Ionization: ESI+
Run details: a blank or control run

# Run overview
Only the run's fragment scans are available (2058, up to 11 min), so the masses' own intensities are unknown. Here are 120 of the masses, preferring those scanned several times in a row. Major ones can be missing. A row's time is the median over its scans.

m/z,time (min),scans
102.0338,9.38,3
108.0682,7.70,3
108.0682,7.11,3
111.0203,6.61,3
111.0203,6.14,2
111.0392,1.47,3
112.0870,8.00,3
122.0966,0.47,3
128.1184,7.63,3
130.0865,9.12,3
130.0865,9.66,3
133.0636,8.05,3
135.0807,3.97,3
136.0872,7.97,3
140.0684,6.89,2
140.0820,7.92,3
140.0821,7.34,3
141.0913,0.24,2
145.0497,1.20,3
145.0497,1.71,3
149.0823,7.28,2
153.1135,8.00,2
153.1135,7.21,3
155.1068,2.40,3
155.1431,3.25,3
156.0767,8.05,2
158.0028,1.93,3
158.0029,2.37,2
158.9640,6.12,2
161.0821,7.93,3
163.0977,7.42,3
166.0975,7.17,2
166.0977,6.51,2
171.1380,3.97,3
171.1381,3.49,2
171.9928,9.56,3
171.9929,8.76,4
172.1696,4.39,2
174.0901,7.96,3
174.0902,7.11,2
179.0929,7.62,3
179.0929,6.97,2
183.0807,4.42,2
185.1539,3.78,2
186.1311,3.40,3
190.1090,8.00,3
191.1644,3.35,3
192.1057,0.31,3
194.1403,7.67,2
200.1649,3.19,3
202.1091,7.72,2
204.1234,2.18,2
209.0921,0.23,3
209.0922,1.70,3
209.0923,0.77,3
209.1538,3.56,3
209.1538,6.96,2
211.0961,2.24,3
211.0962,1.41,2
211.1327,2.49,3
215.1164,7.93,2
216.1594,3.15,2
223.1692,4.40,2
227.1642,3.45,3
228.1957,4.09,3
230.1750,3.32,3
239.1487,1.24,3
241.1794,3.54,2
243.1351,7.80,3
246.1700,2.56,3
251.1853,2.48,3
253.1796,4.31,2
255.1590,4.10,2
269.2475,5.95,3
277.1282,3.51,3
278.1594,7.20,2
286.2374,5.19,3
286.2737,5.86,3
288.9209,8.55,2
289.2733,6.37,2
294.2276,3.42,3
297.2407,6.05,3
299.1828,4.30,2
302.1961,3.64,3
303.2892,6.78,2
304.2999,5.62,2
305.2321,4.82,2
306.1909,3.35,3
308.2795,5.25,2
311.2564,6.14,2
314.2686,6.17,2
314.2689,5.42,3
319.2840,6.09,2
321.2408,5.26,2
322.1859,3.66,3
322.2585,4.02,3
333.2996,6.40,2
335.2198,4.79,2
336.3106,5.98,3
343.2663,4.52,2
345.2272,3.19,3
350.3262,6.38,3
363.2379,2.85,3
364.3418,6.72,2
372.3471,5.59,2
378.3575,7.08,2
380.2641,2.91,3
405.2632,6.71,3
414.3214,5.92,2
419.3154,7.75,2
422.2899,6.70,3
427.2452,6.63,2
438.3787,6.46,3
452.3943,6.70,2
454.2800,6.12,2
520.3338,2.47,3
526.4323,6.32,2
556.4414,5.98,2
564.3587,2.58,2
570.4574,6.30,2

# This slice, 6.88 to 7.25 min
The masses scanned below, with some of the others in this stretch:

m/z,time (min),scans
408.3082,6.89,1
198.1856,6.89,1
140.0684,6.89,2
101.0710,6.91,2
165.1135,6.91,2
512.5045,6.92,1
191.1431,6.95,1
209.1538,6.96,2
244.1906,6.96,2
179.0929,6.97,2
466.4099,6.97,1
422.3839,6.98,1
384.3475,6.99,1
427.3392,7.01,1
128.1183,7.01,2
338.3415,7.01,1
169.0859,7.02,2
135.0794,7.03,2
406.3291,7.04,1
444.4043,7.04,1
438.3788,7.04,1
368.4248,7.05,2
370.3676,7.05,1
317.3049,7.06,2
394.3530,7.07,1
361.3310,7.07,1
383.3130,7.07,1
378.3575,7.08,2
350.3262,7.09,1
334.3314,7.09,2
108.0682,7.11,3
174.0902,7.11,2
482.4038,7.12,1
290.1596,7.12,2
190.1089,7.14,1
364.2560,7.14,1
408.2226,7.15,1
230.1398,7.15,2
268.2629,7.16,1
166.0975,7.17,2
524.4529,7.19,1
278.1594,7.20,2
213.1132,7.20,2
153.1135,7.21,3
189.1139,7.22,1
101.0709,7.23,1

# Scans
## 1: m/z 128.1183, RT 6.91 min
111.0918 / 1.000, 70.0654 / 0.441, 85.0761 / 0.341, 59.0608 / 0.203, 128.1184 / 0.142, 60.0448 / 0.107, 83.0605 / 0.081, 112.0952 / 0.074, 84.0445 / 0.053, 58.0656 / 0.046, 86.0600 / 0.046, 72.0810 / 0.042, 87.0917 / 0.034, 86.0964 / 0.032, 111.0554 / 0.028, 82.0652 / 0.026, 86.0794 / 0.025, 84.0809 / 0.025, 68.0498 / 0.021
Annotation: The ion is C6H14N3+.
Structure candidates for C6H13N3 [M+H]+, most likely first:
2-(2-methyl-4,5-dihydroimidazol-1-yl)ethanamine, CC1=NCCN1CCN 0.10
not listed 0.90

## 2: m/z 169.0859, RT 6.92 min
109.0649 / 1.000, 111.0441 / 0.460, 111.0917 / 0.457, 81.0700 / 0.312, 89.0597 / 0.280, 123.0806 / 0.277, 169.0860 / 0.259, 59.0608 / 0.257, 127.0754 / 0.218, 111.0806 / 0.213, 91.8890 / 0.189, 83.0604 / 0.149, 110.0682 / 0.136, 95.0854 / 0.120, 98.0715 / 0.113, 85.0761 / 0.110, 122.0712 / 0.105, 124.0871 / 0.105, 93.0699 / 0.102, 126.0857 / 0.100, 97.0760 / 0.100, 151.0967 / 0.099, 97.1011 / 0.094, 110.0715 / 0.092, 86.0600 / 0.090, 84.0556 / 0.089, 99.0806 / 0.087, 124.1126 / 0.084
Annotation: Fragments: 127.0754 C7H11O2+, 111.0806 C7H11O+, 111.0441 C6H7O2+, 109.0649 C7H9O+, 89.0597 C4H9O2+, 81.0700 C6H9+. The ion is C9H13O3+.

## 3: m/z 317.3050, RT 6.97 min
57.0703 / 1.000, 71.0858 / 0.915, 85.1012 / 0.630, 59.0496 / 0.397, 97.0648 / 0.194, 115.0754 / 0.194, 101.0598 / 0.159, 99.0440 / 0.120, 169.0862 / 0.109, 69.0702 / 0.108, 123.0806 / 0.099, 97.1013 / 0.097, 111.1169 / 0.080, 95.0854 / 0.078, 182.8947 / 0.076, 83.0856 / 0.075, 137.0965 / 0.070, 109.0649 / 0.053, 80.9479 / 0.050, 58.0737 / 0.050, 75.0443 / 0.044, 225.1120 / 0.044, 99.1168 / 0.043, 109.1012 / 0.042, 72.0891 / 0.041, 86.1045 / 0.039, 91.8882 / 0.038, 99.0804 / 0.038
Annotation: Ion C19H41O3+, likely [M+H]+ of C19H40O3; structure open.

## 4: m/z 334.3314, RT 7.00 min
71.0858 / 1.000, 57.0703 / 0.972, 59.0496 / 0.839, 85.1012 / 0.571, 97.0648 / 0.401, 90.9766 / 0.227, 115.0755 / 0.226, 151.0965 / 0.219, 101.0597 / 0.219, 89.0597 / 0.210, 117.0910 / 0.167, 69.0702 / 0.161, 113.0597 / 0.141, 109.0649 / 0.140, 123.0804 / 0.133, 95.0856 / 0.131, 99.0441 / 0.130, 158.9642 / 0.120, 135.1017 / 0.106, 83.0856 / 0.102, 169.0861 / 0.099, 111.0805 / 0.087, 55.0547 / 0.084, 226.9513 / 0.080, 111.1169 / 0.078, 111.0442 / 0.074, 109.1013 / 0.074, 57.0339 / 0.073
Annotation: Comes out with scan 3, and the two masses fit one molecule, C19H40O3, as [M+H]+ there and [M+NH4]+ here. So this ion is probably C19H44NO3+.

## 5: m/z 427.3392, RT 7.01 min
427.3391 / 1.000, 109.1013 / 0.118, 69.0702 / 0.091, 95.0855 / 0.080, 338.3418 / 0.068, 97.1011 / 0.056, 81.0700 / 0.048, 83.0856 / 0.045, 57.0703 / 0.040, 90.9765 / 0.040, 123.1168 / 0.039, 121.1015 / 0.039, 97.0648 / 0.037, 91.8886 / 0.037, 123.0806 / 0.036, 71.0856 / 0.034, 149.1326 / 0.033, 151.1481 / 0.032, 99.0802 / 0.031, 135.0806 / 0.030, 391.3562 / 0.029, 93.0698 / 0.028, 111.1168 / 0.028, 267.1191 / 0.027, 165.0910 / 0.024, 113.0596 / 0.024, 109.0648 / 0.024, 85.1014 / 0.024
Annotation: Ion C23H48NaO5+, likely [M+Na]+ of C23H48O5; structure open. Class: Organooxygen compounds. Another ion of the same compound would help confirm this.

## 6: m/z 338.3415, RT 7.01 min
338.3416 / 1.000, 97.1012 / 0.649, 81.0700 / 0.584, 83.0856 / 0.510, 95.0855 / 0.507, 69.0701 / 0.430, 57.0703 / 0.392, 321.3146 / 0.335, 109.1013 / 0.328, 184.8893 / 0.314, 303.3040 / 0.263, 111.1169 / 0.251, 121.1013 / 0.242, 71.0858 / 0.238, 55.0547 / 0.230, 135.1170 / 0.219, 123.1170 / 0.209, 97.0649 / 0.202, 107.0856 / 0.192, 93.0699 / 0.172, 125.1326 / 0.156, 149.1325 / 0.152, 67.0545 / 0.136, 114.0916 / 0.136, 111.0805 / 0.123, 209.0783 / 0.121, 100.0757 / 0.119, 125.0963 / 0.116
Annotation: The ion is C22H44NO+. Class: Fatty Acyls.

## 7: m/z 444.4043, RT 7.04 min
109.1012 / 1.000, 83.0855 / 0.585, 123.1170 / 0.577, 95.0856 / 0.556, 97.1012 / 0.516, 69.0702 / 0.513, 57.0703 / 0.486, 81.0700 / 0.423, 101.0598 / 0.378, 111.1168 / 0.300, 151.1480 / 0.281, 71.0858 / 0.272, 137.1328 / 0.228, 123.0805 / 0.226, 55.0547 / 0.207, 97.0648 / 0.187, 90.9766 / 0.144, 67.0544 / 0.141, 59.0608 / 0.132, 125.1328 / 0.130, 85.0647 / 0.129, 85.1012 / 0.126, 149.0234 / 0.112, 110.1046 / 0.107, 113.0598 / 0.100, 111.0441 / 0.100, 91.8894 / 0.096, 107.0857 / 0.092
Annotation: Ion C26H54NO4+, likely [M+NH4]+ of C26H50O4; structure open.

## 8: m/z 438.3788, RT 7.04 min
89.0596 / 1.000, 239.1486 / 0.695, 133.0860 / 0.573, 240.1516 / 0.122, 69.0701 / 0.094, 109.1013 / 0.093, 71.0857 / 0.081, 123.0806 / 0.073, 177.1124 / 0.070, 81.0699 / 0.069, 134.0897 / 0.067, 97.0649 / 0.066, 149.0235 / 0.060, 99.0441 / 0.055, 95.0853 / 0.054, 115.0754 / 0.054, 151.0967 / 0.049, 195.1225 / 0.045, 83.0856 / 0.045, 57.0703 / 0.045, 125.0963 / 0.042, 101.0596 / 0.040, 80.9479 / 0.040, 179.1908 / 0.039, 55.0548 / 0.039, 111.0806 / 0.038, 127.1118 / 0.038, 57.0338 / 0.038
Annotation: Ion C23H52NO6+, likely [M+NH4]+ of C23H48O6; structure open. Class: Organooxygen compounds.
Structure candidates for C23H48O6 [M+NH4]+, most likely first:
2-[2-[2-[2-(2-tridecoxyethoxy)ethoxy]ethoxy]ethoxy]ethanol, CCCCCCCCCCCCCOCCOCCOCCOCCOCCO 0.13
CCCCCCCCCCCC(C)OCCOCCOCCOCCOCCO (in silico) 0.08
CCCCCCCC(CCCCC)OCCOCCOCCOCCOCCO 0.03
not listed 0.76

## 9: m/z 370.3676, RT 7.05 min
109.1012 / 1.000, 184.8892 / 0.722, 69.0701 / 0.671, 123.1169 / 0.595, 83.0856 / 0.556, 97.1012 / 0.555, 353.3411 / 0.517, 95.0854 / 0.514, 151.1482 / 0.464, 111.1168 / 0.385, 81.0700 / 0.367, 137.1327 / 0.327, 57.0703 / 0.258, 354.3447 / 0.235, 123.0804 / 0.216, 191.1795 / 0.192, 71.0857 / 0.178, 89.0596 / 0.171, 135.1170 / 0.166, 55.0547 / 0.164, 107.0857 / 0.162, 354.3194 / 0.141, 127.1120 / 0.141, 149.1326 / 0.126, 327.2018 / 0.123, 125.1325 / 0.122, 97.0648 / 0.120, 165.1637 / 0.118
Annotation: Neutral losses: NH3 to 353.3411. Ion C23H48NO2+, likely [M+NH4]+ of C23H44O2; structure open.

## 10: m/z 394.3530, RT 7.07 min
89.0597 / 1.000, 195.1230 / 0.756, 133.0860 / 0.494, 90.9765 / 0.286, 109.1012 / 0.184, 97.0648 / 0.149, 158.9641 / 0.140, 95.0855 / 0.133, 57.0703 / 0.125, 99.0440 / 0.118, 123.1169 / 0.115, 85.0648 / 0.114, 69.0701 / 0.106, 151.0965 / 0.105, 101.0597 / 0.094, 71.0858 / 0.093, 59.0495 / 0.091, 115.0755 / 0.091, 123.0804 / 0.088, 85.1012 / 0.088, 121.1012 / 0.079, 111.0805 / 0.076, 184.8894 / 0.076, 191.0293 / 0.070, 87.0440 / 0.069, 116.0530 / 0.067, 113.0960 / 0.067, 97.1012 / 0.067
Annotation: Low-mass fragments fit 133.0860 C6H13O3+, 109.1012 C8H13+, 97.0648 C6H9O+, 95.0855 C7H11+, 89.0597 C4H9O2+. Possible markers: 133.0860 (polyethylene glycol unit), 89.0597 (polyethylene glycol unit).

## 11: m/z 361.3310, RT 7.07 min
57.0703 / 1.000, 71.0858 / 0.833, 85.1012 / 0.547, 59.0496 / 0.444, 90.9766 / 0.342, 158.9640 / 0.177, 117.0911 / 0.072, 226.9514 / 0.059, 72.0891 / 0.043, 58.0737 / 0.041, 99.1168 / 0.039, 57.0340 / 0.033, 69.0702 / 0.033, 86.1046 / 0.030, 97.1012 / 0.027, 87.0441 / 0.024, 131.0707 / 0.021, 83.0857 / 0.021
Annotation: The ion is C21H45O4+.

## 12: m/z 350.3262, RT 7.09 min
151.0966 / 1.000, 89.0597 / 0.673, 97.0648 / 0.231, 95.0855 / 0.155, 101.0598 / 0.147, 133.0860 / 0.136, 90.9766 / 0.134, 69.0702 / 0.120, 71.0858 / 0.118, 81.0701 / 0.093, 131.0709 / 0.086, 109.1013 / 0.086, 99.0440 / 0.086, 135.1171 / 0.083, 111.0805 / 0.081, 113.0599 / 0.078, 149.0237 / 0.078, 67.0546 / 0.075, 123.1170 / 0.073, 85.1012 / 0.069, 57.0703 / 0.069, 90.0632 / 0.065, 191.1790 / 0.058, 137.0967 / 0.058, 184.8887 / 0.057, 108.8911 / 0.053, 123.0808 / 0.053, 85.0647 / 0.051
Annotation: Tentative composition C19H44NO4+. The call may need more than this one scan.
Structure candidates for C19H40O4 [M+NH4]+, most likely first:
2-[2-(2-tridecoxyethoxy)ethoxy]ethanol, CCCCCCCCCCCCCOCCOCCOCCO 0.24
2-[2-(2-tridecan-2-yloxyethoxy)ethoxy]ethanol, CCCCCCCCCCCC(C)OCCOCCOCCO 0.03
2-[2-[2-(11-methyldodecoxy)ethoxy]ethoxy]ethanol, CC(C)CCCCCCCCCCOCCOCCOCCO 0.03
not listed 0.70

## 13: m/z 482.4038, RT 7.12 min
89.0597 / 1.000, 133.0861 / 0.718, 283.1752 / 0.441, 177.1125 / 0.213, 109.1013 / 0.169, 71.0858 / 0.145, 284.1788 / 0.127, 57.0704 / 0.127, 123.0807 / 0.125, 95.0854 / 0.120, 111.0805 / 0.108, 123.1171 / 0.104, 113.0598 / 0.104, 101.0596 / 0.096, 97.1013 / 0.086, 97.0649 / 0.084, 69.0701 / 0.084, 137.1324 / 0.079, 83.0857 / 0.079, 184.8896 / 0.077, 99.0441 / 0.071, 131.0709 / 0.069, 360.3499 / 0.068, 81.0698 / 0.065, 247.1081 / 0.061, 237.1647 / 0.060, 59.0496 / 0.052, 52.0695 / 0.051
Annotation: Peaks explained: 283.1752 C12H27O7+, 111.0805 C7H11O+, 109.1013 C8H13+, 95.0854 C7H11+, 71.0858 C5H11+, 57.0704 C4H9+. Ion C25H56NO7+, likely [M+NH4]+ of C25H52O7; structure open.
Structure candidates for C25H52O7 [M+NH4]+, most likely first:
CCCCCCCCCCCCCOCCOCCOCCOCCOCCOCCO 0.13
CCCCCCCCCCCC(C)OCCOCCOCCOCCOCCOCCO (in silico) 0.07
not listed 0.80

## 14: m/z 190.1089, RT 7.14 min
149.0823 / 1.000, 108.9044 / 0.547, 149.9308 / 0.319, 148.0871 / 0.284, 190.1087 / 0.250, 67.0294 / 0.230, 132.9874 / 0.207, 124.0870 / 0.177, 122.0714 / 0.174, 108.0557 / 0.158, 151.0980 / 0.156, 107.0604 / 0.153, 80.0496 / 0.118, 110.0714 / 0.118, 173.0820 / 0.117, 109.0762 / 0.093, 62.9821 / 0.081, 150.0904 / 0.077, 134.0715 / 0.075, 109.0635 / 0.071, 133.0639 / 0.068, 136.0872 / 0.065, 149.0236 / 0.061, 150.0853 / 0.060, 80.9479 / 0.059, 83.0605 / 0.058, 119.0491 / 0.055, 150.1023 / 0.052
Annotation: Fragment formulas: 149.0823 C7H9N4+, 148.0871 C8H10N3+, 67.0294 C3H3N2+. The ion is C9H12N5+.

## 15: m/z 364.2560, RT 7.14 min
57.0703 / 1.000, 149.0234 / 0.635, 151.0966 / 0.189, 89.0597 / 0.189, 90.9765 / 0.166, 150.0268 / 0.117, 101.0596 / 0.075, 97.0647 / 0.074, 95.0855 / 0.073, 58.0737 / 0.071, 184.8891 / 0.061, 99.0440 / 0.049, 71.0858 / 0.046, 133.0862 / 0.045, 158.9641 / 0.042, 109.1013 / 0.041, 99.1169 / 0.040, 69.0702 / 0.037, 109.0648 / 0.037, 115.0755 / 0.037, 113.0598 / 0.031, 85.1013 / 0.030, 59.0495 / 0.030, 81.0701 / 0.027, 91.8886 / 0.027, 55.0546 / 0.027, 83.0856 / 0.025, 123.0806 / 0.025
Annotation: Low-mass fragments fit 151.0966 C6H15O4+, 101.0596 C5H9O2+, 97.0647 C6H9O+, 89.0597 C4H9O2+, 57.0703 C4H9+. Possible markers: 89.0597 (polyethylene glycol unit).

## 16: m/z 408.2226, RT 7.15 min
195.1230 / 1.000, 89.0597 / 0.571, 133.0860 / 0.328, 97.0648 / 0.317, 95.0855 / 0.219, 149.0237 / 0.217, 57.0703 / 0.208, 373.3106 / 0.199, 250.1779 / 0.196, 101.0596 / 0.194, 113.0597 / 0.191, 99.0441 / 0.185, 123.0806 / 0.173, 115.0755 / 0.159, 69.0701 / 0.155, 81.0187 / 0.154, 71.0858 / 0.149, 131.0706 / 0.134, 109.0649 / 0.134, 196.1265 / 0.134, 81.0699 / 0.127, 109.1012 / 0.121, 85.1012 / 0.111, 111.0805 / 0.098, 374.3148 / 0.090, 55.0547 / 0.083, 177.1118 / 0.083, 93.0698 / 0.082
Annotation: Assigned product ions: 195.1230 C8H19O5+, 133.0860 C6H13O3+, 89.0597 C4H9O2+. Tentative composition C18H34NO9+.

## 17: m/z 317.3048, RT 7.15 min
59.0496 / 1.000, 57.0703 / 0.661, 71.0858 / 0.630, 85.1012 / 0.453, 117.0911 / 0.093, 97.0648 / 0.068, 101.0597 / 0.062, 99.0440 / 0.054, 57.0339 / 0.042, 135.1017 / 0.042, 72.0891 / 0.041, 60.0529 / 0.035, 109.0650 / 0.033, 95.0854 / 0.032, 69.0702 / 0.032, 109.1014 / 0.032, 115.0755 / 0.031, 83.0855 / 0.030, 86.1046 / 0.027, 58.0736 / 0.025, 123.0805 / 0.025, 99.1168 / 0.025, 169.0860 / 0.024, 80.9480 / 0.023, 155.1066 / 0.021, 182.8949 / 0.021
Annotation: Peaks explained: 71.0858 C5H11+, 59.0496 C3H7O+, 57.0703 C4H9+. Ion C19H41O3+, likely [M+H]+ of C19H40O3; structure open.

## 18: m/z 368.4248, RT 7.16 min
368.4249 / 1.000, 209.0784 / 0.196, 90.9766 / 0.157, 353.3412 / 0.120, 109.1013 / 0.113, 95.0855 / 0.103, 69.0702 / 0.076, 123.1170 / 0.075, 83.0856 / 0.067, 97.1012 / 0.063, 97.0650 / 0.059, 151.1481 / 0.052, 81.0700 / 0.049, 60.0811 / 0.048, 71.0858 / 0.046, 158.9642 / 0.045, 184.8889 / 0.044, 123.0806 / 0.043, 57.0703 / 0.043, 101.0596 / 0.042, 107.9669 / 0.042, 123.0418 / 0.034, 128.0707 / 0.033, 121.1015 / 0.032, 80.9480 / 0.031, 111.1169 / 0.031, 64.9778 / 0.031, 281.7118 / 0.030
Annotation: Low-mass fragments fit 123.1170 C9H15+, 109.1013 C8H13+, 95.0855 C7H11+, 83.0856 C6H11+, 69.0702 C5H9+.

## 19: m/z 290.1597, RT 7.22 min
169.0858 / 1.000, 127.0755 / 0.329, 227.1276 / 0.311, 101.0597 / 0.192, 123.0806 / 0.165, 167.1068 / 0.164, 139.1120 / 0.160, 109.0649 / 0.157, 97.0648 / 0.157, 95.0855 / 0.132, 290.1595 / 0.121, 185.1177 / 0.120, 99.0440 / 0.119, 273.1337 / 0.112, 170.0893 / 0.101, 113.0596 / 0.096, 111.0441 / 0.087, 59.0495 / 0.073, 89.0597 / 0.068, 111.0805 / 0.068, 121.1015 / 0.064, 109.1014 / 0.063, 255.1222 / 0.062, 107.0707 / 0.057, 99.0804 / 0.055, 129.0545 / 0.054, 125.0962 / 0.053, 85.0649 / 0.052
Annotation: The ion is C13H24NO6+.

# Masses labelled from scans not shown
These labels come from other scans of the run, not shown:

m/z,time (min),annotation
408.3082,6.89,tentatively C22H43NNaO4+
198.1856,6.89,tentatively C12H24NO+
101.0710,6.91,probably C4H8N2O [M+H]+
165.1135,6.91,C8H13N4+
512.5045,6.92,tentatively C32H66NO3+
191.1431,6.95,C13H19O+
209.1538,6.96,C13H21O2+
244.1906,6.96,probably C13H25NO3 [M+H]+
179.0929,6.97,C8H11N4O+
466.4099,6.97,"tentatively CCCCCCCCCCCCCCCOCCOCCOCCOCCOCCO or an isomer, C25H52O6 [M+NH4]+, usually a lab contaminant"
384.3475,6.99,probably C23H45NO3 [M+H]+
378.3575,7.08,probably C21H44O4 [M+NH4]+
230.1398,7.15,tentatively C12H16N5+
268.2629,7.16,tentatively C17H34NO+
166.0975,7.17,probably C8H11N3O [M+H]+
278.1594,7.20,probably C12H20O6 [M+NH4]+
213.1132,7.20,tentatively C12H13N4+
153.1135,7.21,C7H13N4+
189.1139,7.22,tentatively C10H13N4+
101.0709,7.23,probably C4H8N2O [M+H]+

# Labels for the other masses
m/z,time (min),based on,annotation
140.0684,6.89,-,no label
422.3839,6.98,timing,probably [M+NH4]+ of the molecule that gives 427.3392 (C23H48O5)
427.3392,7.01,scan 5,probably C23H48O5 [M+Na]+
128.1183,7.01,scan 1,C6H14N3+
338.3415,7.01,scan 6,C22H44NO+
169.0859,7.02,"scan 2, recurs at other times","C9H13O3+ (perhaps background, or a peak's tail)"
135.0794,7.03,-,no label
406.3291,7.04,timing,probably [M+Na]+ of the molecule that gives 384.3475 (C23H45NO3)
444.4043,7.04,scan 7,probably C26H50O4 [M+NH4]+
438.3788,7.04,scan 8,"probably C23H48O6 [M+NH4]+, in a PEG-type series, so probably a contaminant"
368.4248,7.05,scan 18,no label
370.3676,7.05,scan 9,probably C23H44O2 [M+NH4]+
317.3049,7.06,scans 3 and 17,probably C19H40O3 [M+H]+
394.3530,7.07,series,"likely a PEG-type polymer or detergent, one of a series 44.026 Da apart in neutral mass"
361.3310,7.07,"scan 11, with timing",probably [M+H]+ of the molecule that gives 378.3575 (C21H44O4)
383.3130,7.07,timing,probably [M+Na]+ of the molecule that gives 378.3575 (C21H44O4)
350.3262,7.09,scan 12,"tentatively C19H44NO4+, in a PEG-type series, so probably a contaminant"
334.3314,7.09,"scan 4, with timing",probably [M+NH4]+ of the molecule that gives 317.3049 (C19H40O3)
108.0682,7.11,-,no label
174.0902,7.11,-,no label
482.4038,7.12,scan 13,"probably C25H52O7 [M+NH4]+, in a PEG-type series, so probably a contaminant"
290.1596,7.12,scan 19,C13H24NO6+
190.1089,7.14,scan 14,C9H12N5+
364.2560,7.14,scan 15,no label
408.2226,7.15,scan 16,tentatively C18H34NO9+
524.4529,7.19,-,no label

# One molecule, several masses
- At 6.99 min, 2 masses probably come from one molecule, C23H45NO3: 384.3475 [M+H]+ and 406.3291 [M+Na]+.
- At 7.01 min, 2 masses probably come from one molecule, C23H48O5: 427.3392 [M+Na]+ and 422.3839 [M+NH4]+.
- At 7.06 min, 2 masses probably come from one molecule, C19H40O3: 317.3049 [M+H]+ and 334.3314 [M+NH4]+.
- At 7.08 min, 3 masses probably come from one molecule, C21H44O4: 378.3575 [M+NH4]+, 361.3310 [M+H]+ and 383.3130 [M+Na]+.